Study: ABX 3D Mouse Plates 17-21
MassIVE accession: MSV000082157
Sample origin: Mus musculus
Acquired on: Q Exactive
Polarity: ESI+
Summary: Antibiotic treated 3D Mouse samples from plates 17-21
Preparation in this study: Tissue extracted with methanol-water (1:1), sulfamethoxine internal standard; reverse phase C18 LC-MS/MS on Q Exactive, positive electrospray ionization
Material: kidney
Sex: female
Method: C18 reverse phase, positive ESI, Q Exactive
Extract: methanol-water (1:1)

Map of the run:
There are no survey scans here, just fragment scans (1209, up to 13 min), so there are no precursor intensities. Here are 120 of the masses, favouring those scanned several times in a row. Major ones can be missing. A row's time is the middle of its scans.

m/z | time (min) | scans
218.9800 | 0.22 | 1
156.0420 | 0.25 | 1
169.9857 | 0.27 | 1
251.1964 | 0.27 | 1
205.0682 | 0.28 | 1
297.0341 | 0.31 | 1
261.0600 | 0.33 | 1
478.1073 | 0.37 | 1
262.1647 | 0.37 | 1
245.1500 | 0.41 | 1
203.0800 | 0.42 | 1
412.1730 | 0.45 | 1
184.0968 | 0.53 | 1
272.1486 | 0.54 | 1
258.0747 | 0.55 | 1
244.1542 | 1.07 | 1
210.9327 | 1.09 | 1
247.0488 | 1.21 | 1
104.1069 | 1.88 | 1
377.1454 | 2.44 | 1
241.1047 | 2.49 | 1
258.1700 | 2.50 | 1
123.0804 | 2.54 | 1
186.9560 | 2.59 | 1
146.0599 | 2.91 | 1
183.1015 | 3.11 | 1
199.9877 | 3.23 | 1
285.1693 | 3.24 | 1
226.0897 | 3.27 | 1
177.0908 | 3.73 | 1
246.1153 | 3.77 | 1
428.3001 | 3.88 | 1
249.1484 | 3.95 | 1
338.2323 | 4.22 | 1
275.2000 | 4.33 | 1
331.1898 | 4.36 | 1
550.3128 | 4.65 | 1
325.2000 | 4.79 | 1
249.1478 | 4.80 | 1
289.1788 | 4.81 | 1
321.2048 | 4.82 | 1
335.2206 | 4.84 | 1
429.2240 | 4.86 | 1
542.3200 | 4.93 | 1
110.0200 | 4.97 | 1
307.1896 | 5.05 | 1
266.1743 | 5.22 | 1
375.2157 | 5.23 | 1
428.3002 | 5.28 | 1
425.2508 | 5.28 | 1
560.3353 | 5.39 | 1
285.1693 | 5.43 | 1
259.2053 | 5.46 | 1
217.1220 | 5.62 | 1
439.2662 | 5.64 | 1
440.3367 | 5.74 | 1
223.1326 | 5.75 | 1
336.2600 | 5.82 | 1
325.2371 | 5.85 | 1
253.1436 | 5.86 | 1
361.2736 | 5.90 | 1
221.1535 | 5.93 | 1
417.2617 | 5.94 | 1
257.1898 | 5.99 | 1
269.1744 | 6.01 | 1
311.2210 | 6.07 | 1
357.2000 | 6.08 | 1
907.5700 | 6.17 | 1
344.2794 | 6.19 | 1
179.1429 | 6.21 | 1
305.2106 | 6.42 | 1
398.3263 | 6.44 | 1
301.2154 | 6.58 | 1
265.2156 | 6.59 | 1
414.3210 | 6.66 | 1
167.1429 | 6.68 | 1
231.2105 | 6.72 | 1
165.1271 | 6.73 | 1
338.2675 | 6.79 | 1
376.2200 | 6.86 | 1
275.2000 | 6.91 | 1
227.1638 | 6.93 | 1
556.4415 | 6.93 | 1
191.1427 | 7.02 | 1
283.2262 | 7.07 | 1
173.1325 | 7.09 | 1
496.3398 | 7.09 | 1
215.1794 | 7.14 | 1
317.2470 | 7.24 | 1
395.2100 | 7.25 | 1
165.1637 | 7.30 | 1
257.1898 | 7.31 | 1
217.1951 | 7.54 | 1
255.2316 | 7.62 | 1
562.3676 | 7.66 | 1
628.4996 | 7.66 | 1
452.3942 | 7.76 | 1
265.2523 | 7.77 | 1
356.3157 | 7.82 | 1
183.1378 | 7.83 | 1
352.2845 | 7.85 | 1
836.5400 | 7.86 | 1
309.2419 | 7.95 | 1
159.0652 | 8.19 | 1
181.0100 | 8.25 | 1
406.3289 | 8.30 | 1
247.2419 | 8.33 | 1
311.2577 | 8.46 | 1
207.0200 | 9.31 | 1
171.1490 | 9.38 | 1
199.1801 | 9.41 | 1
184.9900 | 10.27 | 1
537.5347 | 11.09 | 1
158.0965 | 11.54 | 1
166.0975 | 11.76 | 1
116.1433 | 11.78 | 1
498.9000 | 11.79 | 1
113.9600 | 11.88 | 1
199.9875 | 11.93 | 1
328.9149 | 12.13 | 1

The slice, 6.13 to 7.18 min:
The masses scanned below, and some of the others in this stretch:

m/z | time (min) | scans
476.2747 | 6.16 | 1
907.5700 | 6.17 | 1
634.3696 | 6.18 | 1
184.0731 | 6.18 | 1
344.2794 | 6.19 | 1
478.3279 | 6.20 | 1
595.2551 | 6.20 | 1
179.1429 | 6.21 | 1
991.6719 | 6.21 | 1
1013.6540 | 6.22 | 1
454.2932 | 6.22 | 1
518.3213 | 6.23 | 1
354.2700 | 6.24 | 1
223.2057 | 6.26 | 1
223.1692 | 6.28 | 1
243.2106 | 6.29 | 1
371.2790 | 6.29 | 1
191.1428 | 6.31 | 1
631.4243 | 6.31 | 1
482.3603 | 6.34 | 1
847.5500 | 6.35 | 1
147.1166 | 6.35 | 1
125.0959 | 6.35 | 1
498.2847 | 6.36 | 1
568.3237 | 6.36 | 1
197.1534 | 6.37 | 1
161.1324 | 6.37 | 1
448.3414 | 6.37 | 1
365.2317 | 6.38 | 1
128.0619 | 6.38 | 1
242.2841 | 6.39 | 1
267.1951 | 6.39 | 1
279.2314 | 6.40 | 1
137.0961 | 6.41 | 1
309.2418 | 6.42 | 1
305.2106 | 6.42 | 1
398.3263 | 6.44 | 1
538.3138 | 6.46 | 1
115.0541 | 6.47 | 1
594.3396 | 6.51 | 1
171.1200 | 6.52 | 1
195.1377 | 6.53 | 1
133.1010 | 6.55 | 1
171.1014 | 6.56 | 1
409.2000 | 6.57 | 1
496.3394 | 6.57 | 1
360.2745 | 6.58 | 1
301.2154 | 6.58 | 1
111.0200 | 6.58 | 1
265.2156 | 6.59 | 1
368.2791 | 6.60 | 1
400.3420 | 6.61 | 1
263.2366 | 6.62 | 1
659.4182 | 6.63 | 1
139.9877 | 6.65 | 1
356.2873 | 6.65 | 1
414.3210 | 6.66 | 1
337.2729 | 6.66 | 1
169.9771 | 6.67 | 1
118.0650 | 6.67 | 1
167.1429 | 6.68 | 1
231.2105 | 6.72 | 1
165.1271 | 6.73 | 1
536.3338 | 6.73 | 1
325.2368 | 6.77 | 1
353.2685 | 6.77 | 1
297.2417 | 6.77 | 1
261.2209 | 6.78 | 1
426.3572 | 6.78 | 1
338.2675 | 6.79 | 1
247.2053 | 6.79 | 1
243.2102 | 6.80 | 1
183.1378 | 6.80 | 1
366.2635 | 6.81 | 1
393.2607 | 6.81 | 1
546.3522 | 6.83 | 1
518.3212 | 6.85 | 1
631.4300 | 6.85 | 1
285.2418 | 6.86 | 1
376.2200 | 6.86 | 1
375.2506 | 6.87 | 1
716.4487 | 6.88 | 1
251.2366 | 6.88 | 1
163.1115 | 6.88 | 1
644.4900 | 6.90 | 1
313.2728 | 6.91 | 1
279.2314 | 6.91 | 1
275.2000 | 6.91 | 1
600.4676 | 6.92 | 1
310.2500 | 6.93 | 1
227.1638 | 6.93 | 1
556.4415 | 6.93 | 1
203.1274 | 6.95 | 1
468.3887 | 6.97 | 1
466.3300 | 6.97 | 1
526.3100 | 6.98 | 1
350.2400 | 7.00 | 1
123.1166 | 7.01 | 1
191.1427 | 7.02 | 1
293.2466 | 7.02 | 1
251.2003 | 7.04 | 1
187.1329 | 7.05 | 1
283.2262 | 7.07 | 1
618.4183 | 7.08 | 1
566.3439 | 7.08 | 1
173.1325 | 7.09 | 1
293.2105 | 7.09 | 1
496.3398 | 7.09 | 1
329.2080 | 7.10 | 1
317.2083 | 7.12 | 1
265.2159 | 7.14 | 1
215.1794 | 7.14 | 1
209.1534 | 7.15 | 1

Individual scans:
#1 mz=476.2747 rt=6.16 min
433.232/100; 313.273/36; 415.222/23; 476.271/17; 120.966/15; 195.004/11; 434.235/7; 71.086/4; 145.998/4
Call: C21H44NO7P, seen as [M+Na]+: LPE 16:0. (lysophosphatidylethanolamine).
Fragment ions:
  145.998: C2H6NNaO3P+
  195.004: C3H9NaO6P+
  313.273: C19H37O3+
  415.222: C19H37NaO6P+
  433.232: C19H39NaO7P+
  476.271: C21H44NNaO7P+ (precursor)

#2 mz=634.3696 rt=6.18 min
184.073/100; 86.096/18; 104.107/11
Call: Ion formula C31H57NO10P+; adduct and structure open. Likely class: Glycerophospholipids.
Fragment ions:
  86.096: C5H12N+
  104.107: C5H14NO+
  184.073: C5H15NO4P+

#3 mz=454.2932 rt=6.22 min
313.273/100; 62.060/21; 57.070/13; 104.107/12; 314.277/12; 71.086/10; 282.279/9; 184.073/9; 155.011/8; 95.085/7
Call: Elutes with scan 1, and together they fit one molecule, C21H44NO7P, as [M+Na]+ there and [M+H]+ here. That would make the ion C21H45NO7P+.
Fragment ions:
  57.070: C4H9+
  62.060: C2H8NO+
  71.086: C5H11+
  95.085: C7H11+
  104.107: C5H14NO+
  155.011: C3H8O5P+
  184.073: C5H15NO4P+
  282.279: C18H36NO+
  313.273: C19H37O3+

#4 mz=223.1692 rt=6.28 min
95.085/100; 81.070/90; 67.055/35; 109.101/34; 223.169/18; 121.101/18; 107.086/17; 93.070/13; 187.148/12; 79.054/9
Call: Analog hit: FA 20:2;O | [M+H-H2O]+ | delta -84.0939 | -C6H12. That gives C14H23O2+. The formula is firmer than the structure.
Fragment ions:
  67.055: C5H7+
  79.054: C6H7+
  81.070: C6H9+
  93.070: C7H9+
  95.085: C7H11+
  107.086: C8H11+
  109.101: C8H13+
  121.101: C9H13+
  187.148: C14H19+
  223.169: C14H23O2+ (precursor)

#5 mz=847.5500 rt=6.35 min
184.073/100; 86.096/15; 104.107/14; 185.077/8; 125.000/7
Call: Small ions: 104.107 C5H14NO+, 86.096 C5H12N+.

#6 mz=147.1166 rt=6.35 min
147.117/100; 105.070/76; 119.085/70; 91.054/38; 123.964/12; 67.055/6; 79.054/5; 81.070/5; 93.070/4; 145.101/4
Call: Ion formula C11H15+; adduct and structure open.
Fragment ions:
  67.055: C5H7+
  79.054: C6H7+
  81.070: C6H9+
  91.054: C7H7+
  93.070: C7H9+
  105.070: C8H9+
  119.085: C9H11+
  147.117: C11H15+ (precursor)

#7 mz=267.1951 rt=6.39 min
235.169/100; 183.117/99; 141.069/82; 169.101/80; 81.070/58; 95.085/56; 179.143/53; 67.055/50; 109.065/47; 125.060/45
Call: Ion formula C16H27O3+; adduct and structure open.
Fragment ions:
  67.055: C5H7+
  81.070: C6H9+
  95.085: C7H11+
  109.065: C7H9O+
  125.060: C7H9O2+
  141.069: C11H9+
  169.101: C13H13+
  179.143: C12H19O+
  183.117: C14H15+
  235.169: C15H23O2+

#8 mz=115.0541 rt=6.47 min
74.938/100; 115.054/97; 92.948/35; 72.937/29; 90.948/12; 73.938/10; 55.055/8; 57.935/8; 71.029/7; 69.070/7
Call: No annotation.

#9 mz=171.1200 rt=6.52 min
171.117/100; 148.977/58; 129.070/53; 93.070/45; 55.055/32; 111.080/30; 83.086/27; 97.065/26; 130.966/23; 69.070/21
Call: Small ions: 83.086 C6H11+, 69.070 C5H9+, 55.055 C4H7+.

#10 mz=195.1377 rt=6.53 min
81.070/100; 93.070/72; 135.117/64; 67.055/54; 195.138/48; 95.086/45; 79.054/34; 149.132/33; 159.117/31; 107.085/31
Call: Ion formula C12H19O2+; adduct and structure open.
Fragment ions:
  67.055: C5H7+
  79.054: C6H7+
  81.070: C6H9+
  93.070: C7H9+
  95.086: C7H11+
  107.085: C8H11+
  135.117: C10H15+
  149.132: C11H17+
  159.117: C12H15+
  195.138: C12H19O2+ (precursor)

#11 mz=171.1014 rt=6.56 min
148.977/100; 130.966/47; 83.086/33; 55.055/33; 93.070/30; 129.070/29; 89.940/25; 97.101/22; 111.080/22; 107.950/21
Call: C9H15O3+; most likely C9H14O3 as [M+H]+. No structure assigned.

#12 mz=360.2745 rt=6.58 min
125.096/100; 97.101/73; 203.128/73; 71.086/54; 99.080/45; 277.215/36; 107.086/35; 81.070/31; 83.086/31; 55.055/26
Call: C19H38NO5+; most likely C19H34O5 as [M+NH4]+. No structure assigned.
Possible structures for C19H34O5 [M+NH4]+ (probability):
  10-nonanoyloxy-10-oxodecanoic acid, CCCCCCCCC(=O)OC(=O)CCCCCCCCC(=O)O (0.08)
  9-decanoyloxy-9-oxononanoic acid, CCCCCCCCCC(=O)OC(=O)CCCCCCCC(=O)O (0.04)
  none of these (0.88)
Fragment ions:
  55.055: C4H7+
  71.086: C5H11+
  81.070: C6H9+
  83.086: C6H11+
  97.101: C7H13+
  99.080: C6H11O+
  107.086: C8H11+
  125.096: C8H13O+
  203.128: C10H19O4+
  277.215: C18H29O2+

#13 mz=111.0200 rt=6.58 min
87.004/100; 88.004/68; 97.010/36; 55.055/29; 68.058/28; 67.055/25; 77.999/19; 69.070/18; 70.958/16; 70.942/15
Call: No confident match or formula.

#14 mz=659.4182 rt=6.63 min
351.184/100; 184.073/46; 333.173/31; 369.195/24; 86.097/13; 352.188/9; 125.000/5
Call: Candidate ion formulas, none certain: C37H60N2O6P+ 0.13. Small ions: 86.097 C5H12N+.

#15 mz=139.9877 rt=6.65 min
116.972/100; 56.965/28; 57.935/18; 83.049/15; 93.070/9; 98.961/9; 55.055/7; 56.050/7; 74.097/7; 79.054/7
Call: Likely inorganic or metal-containing ion. This scan alone may not settle the call.

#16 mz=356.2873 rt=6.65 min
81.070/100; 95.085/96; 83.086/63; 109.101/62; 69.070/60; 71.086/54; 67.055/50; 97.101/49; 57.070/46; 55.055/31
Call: Probably MG 18:2, C21H38O4, as [M+H]+. What was isolated is the M+1 isotope of that ion.

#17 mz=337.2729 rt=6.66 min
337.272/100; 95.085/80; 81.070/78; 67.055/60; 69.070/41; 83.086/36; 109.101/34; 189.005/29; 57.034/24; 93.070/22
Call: Tentatively the lipid MG 18:2 (C21H38O4, [M+H-H2O]+).
Fragment ions:
  57.034: C3H5O+
  67.055: C5H7+
  69.070: C5H9+
  81.070: C6H9+
  83.086: C6H11+
  93.070: C7H9+
  95.085: C7H11+
  109.101: C8H13+
  337.272: C21H37O3+ (precursor)

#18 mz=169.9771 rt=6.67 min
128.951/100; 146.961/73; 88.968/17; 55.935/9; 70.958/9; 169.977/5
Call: Likely inorganic or metal-containing ion.

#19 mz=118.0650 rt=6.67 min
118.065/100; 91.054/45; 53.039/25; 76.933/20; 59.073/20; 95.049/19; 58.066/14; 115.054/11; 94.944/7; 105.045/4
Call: Ion formula C8H8N+; adduct and structure open.

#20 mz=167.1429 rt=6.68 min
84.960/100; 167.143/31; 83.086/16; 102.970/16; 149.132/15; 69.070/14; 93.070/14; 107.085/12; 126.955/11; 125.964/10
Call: Ion formula C11H19O+; adduct and structure open. Much of the strong signal is not assigned to this ion.

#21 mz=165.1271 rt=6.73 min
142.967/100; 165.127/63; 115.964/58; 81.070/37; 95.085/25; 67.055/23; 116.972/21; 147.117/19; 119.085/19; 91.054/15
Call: Ion formula C11H17O+; adduct and structure open.

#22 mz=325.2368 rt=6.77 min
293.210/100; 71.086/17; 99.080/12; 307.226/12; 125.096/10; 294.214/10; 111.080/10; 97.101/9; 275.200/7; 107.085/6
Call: Tentatively the lipid FA 18:3;O2 methyl ester (C19H32O4, [M+H]+).
Fragment ions:
  71.086: C5H11+
  97.101: C7H13+
  99.080: C6H11O+
  107.085: C8H11+
  111.080: C7H11O+
  125.096: C8H13O+
  275.200: C18H27O2+
  293.210: C18H29O3+
  307.226: C19H31O3+

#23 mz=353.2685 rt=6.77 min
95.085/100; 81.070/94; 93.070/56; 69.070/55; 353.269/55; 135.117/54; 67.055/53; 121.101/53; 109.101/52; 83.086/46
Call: Tentatively the lipid MG 18:3 (C21H36O4, [M+H]+).
Fragment ions:
  67.055: C5H7+
  69.070: C5H9+
  81.070: C6H9+
  83.086: C6H11+
  93.070: C7H9+
  95.085: C7H11+
  109.101: C8H13+
  121.101: C9H13+
  135.117: C10H15+
  353.269: C21H37O4+ (precursor)

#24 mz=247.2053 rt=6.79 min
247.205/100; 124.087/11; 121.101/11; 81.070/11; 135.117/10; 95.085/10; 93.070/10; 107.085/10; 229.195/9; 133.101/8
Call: Ion formula C17H27O+; adduct and structure open. Likely class: Fatty Acyls.
Fragment ions:
  81.070: C6H9+
  93.070: C7H9+
  95.085: C7H11+
  107.085: C8H11+
  121.101: C9H13+
  133.101: C10H13+
  135.117: C10H15+
  229.195: C17H25+
  247.205: C17H27O+ (precursor)

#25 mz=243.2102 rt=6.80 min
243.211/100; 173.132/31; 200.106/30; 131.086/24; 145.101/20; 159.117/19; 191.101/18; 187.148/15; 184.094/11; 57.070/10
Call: Best ion formula, uncertain: C18H27+.
Fragment ions:
  57.070: C4H9+
  131.086: C10H11+
  145.101: C11H13+
  159.117: C12H15+
  173.132: C13H17+
  187.148: C14H19+
  243.211: C18H27+ (precursor)

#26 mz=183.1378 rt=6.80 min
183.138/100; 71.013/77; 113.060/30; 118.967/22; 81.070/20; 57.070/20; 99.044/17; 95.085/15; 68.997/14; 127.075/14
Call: Neutral losses: C4H8 to 127.075. Small ions: 127.075 C7H11O2+, 113.060 C6H9O2+, 99.044 C5H7O2+, 95.085 C7H11+, 81.070 C6H9+, 71.013 C3H3O2+, 57.070 C4H9+.

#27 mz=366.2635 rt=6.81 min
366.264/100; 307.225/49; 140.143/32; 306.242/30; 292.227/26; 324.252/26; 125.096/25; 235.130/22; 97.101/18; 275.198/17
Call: Ion formula C21H36NO4+; adduct and structure open.
Fragment ions:
  97.101: C7H13+
  125.096: C8H13O+
  140.143: C9H18N+
  292.227: C18H30NO2+
  306.242: C19H32NO2+
  324.252: C19H34NO3+
  366.264: C21H36NO4+ (precursor)

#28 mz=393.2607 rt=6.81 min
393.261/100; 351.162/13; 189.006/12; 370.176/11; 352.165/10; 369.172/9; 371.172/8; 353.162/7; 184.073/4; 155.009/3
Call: No annotation.

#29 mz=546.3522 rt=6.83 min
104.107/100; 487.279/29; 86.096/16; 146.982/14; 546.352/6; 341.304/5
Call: C26H54NNaO7P+; most likely C26H54NO7P as [M+Na]+. No structure assigned. Likely class: Glycerophospholipids.
Fragment ions:
  86.096: C5H12N+
  104.107: C5H14NO+
  146.982: C2H5NaO4P+
  341.304: C21H41O3+
  487.279: C23H45NaO7P+
  546.352: C26H54NNaO7P+ (precursor)

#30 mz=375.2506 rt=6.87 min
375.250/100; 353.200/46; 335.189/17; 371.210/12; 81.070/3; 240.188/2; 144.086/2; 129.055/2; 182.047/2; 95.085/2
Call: Ion formula C21H36NaO4+; adduct and structure open. Another ion of the same compound would help confirm this.

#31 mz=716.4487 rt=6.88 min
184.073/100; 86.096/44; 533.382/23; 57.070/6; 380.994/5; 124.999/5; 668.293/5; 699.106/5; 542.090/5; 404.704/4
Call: Candidate ion formulas, none certain: C37H67NO10P+ 0.50. Small ions: 86.096 C5H12N+, 57.070 C4H9+.

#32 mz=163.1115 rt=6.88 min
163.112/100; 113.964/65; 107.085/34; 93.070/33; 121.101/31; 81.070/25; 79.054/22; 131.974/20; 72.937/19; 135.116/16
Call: Best ion formula, uncertain: C11H15O+.
Possible structures for C11H16O2 [M+H-H2O]+ (probability):
  Dihydroactinidiolide, CC1(C)CCCC2(C)OC(=O)C=C12 (0.14)
  none of these (0.86)
Fragment ions:
  79.054: C6H7+
  81.070: C6H9+
  93.070: C7H9+
  107.085: C8H11+
  121.101: C9H13+
  135.116: C10H15+
  163.112: C11H15O+ (precursor)

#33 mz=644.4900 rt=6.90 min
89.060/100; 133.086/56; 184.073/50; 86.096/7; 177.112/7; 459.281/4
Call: Small ions: 133.086 C6H13O3+, 89.060 C4H9O2+, 86.096 C5H12N+.

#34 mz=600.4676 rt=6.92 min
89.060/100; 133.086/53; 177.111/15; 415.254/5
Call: Likely Polidocanol, CCCCCCCCCCCCOCCOCCOCCOCCOCCOCCOCCOCCOCCO or a close isomer (C30H62O10, [M+NH4]+). Likely class: Organooxygen compounds.
Fragment ions:
  89.060: C4H9O2+
  133.086: C6H13O3+
  177.111: C8H17O4+
  415.254: C18H39O10+

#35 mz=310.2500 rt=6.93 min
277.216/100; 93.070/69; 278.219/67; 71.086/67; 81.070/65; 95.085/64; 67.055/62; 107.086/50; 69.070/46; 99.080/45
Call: Small ions: 107.086 C8H11+, 99.080 C6H11O+, 95.085 C7H11+, 93.070 C7H9+, 81.070 C6H9+, 71.086 C5H11+, 69.070 C5H9+, 67.055 C5H7+.

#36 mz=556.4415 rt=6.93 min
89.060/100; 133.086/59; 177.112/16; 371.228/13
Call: Likely Octaethylene glycol monododecyl ether, CCCCCCCCCCCCOCCOCCOCCOCCOCCOCCOCCOCCO or a close isomer (C28H58O9, [M+NH4]+).
Fragment ions:
  89.060: C4H9O2+
  133.086: C6H13O3+
  177.112: C8H17O4+
  371.228: C16H35O9+

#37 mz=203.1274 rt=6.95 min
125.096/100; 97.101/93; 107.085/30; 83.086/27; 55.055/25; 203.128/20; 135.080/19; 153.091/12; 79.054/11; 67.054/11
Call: [M+H]+ of C10H18O4; best candidate, uncertain: COC(=O)CCCCCCCC(=O)O.
Possible structures for C10H18O4 [M+H]+ (probability):
  COC(=O)CCCCCCCC(=O)O (0.65)
  Sebacic acid, O=C(O)CCCCCCCCC(=O)O (0.09)
  none of these (0.26)
Fragment ions:
  55.055: C4H7+
  67.054: C5H7+
  79.054: C6H7+
  83.086: C6H11+
  97.101: C7H13+
  107.085: C8H11+
  125.096: C8H13O+
  135.080: C9H11O+
  153.091: C9H13O2+
  203.128: C10H19O4+ (precursor)

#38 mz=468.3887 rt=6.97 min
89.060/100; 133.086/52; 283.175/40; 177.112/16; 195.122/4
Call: C24H54NO7+; most likely C24H50O7 as [M+NH4]+. No structure assigned.
Possible structures for C24H50O7 [M+NH4]+ (probability):
  Hexaethylene glycol monododecyl ether, CCCCCCCCCCCCOCCOCCOCCOCCOCCOCCO (0.19)
  CCCCCCCCCCC(C)OCCOCCOCCOCCOCCOCCO (in silico) (0.06)
  CCCCCCCC(CCCC)OCCOCCOCCOCCOCCOCCO (0.06)
  CCCCCCCCCC(CC)OCCOCCOCCOCCOCCOCCO (in silico) (0.03)
  none of these (0.66)
Fragment ions:
  195.122: C8H19O5+
  283.175: C12H27O7+

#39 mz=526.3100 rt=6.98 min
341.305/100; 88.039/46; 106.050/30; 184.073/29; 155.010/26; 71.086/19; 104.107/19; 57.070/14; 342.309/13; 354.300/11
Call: Small ions: 106.050 C3H8NO3+, 104.107 C5H14NO+, 88.039 C3H6NO2+, 71.086 C5H11+, 57.070 C4H9+.

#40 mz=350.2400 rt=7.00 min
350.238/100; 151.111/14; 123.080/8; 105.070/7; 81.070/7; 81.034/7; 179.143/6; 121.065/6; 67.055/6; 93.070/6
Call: Small ions: 151.111 C10H15O+, 123.080 C8H11O+, 121.065 C8H9O+, 105.070 C8H9+, 93.070 C7H9+, 81.070 C6H9+, 81.034 C5H5O+, 67.055 C5H7+.

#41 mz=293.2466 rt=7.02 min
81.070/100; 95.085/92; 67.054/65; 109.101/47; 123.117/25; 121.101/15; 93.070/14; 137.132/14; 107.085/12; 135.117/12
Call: Tentatively the lipid FA 18:3 methyl ester (C19H32O2, [M+H]+).
Fragment ions:
  67.054: C5H7+
  81.070: C6H9+
  93.070: C7H9+
  95.085: C7H11+
  107.085: C8H11+
  109.101: C8H13+
  121.101: C9H13+
  123.117: C9H15+
  135.117: C10H15+
  137.132: C10H17+

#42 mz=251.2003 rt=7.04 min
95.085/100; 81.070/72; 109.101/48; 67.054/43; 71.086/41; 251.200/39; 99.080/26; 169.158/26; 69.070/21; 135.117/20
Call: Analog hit: FA 20:2;O | [M+H-H2O]+ | delta -56.0626 | -C4H8. Ion formula C16H27O2+. Treat the relationship as a lead only.
Fragment ions:
  67.054: C5H7+
  69.070: C5H9+
  71.086: C5H11+
  81.070: C6H9+
  95.085: C7H11+
  99.080: C6H11O+
  109.101: C8H13+
  135.117: C10H15+
  251.200: C16H27O2+ (precursor)

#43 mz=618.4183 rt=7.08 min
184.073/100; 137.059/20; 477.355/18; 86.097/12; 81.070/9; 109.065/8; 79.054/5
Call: Candidate ion formulas, none certain: C30H61NNaO10+ 0.29; C36H60NO5S+ 0.10. Small ions: 109.065 C7H9O+, 86.097 C5H12N+, 81.070 C6H9+, 79.054 C6H7+.

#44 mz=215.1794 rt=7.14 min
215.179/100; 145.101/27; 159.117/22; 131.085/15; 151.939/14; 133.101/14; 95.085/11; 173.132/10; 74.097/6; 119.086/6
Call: Ion formula C16H23+; adduct and structure open.
Fragment ions:
  95.085: C7H11+
  119.086: C9H11+
  131.085: C10H11+
  133.101: C10H13+
  145.101: C11H13+
  159.117: C12H15+
  173.132: C13H17+
  215.179: C16H23+ (precursor)

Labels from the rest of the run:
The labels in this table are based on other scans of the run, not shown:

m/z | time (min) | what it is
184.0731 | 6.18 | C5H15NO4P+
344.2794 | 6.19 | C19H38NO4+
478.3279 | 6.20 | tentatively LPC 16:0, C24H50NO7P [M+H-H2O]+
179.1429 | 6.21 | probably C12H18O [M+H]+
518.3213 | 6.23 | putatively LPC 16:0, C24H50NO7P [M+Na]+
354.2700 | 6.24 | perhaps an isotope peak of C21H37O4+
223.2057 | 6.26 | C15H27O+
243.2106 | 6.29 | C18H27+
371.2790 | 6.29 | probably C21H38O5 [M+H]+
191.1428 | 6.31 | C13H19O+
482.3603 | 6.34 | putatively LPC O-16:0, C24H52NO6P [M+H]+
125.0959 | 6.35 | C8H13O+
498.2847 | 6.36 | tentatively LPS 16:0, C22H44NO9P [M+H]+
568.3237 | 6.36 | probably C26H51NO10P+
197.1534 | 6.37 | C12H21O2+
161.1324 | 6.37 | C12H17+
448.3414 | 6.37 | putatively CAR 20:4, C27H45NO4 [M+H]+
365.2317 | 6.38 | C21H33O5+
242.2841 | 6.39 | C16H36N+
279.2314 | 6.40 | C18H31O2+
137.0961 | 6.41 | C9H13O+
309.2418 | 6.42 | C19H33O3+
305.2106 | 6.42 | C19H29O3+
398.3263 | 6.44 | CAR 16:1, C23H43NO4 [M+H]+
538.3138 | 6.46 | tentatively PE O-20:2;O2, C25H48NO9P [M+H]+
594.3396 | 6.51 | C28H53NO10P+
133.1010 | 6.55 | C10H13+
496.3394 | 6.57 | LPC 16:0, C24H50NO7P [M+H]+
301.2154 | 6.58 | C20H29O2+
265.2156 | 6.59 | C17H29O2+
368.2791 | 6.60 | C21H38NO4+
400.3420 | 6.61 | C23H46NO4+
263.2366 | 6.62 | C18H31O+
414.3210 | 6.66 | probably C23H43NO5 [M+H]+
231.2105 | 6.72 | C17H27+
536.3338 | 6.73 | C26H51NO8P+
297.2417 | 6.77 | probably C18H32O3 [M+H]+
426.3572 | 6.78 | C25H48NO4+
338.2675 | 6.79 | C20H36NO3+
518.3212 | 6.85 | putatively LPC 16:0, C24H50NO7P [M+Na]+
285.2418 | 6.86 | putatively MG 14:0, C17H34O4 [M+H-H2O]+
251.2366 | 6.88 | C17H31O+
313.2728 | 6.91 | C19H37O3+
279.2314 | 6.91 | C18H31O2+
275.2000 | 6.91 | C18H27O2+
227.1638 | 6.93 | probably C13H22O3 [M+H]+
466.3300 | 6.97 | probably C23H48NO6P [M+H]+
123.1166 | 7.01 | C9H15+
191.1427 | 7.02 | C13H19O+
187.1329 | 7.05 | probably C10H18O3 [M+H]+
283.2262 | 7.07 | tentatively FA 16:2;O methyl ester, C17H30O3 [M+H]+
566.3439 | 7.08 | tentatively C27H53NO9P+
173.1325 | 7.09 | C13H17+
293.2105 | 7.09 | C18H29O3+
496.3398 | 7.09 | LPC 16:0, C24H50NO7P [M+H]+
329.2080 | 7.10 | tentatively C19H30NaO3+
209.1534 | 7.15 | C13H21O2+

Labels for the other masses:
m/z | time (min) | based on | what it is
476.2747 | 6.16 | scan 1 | putatively LPE 16:0, C21H44NO7P [M+Na]+
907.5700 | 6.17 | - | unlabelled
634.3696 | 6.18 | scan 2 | C31H57NO10P+
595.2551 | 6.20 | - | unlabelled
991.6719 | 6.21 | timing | probably [2M+H]+ of the molecule that gives 518.3213 (putatively LPC 16:0)
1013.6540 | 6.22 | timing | probably [2M+Na]+ of the molecule that gives 518.3213 (putatively LPC 16:0)
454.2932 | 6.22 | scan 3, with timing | probably [M+H]+ of the molecule that gives 476.2747 (putatively LPE 16:0)
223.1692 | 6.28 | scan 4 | C14H23O2+
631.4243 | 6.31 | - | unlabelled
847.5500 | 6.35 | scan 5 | unlabelled
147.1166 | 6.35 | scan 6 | C11H15+
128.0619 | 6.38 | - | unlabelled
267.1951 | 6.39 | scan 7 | C16H27O3+
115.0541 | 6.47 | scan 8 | unlabelled
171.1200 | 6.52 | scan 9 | unlabelled
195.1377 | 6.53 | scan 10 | C12H19O2+
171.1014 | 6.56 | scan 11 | probably C9H14O3 [M+H]+
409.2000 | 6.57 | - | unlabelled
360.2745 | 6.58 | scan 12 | probably C19H34O5 [M+NH4]+
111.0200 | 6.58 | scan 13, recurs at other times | unlabelled (perhaps background, or a peak's tail)
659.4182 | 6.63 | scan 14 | unlabelled
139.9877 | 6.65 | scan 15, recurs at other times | probably an inorganic or metal-containing ion (perhaps background, or a peak's tail)
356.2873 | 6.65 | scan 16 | perhaps an isotope peak of C21H39O4+
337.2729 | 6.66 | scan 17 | tentatively MG 18:2, C21H38O4 [M+H-H2O]+
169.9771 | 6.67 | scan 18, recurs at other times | probably an inorganic or metal-containing ion (perhaps background, or a peak's tail)
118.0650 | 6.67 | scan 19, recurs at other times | probably C8H8N+ (perhaps background, or a peak's tail)
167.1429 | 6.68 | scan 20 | probably C11H19O+ (the spectrum may be mixed)
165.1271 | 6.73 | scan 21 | probably C11H17O+
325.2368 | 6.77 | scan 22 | tentatively FA 18:3;O2 methyl ester, C19H32O4 [M+H]+
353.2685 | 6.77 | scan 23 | tentatively MG 18:3, C21H36O4 [M+H]+
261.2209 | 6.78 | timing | probably [M+H-2H2O]+ of the molecule that gives 297.2417 (C18H32O3)
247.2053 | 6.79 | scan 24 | C17H27O+
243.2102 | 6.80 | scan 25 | tentatively C18H27+
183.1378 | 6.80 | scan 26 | unlabelled
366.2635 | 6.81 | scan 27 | C21H36NO4+
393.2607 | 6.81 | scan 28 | unlabelled
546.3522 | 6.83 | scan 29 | probably C26H54NO7P [M+Na]+
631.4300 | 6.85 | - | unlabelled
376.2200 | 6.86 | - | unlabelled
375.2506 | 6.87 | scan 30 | probably C21H36NaO4+
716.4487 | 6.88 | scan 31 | unlabelled
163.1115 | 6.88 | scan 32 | tentatively C11H15O+
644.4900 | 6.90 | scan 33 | unlabelled
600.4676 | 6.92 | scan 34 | likely Polidocanol or an isomer, C30H62O10 [M+NH4]+, usually a lab contaminant
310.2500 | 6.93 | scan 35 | unlabelled
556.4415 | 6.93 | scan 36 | likely Octaethylene glycol monododecyl ether or an isomer, C28H58O9 [M+NH4]+, usually a lab contaminant
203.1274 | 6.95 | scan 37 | tentatively COC(=O)CCCCCCCC(=O)O, C10H18O4 [M+H]+
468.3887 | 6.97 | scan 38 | probably C24H50O7 [M+NH4]+
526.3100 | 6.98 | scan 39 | unlabelled
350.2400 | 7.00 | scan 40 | unlabelled
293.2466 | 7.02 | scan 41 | tentatively FA 18:3 methyl ester, C19H32O2 [M+H]+
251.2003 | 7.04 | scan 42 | C16H27O2+
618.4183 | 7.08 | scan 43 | unlabelled
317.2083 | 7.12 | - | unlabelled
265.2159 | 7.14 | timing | probably [M+H-H2O]+ of the molecule that gives 283.2262 (tentatively FA 16:2;O methyl ester)
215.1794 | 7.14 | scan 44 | C16H23+

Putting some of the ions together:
- At 6.16 min, 2 masses probably come from one molecule, putatively LPE 16:0 (C21H44NO7P): 476.2747 [M+Na]+ and 454.2932 [M+H]+.
- At 6.23 min, 3 masses probably come from one molecule, putatively LPC 16:0 (C24H50NO7P): 518.3213 [M+Na]+, 991.6719 [2M+H]+ and 1013.6540 [2M+Na]+.
- At 6.77 min, 2 masses probably come from one molecule, C18H32O3: 297.2417 [M+H]+ and 261.2209 [M+H-2H2O]+.
- At 7.07 min, 2 masses probably come from one molecule, tentatively FA 16:2;O methyl ester (C17H30O3): 283.2262 [M+H]+ and 265.2159 [M+H-H2O]+.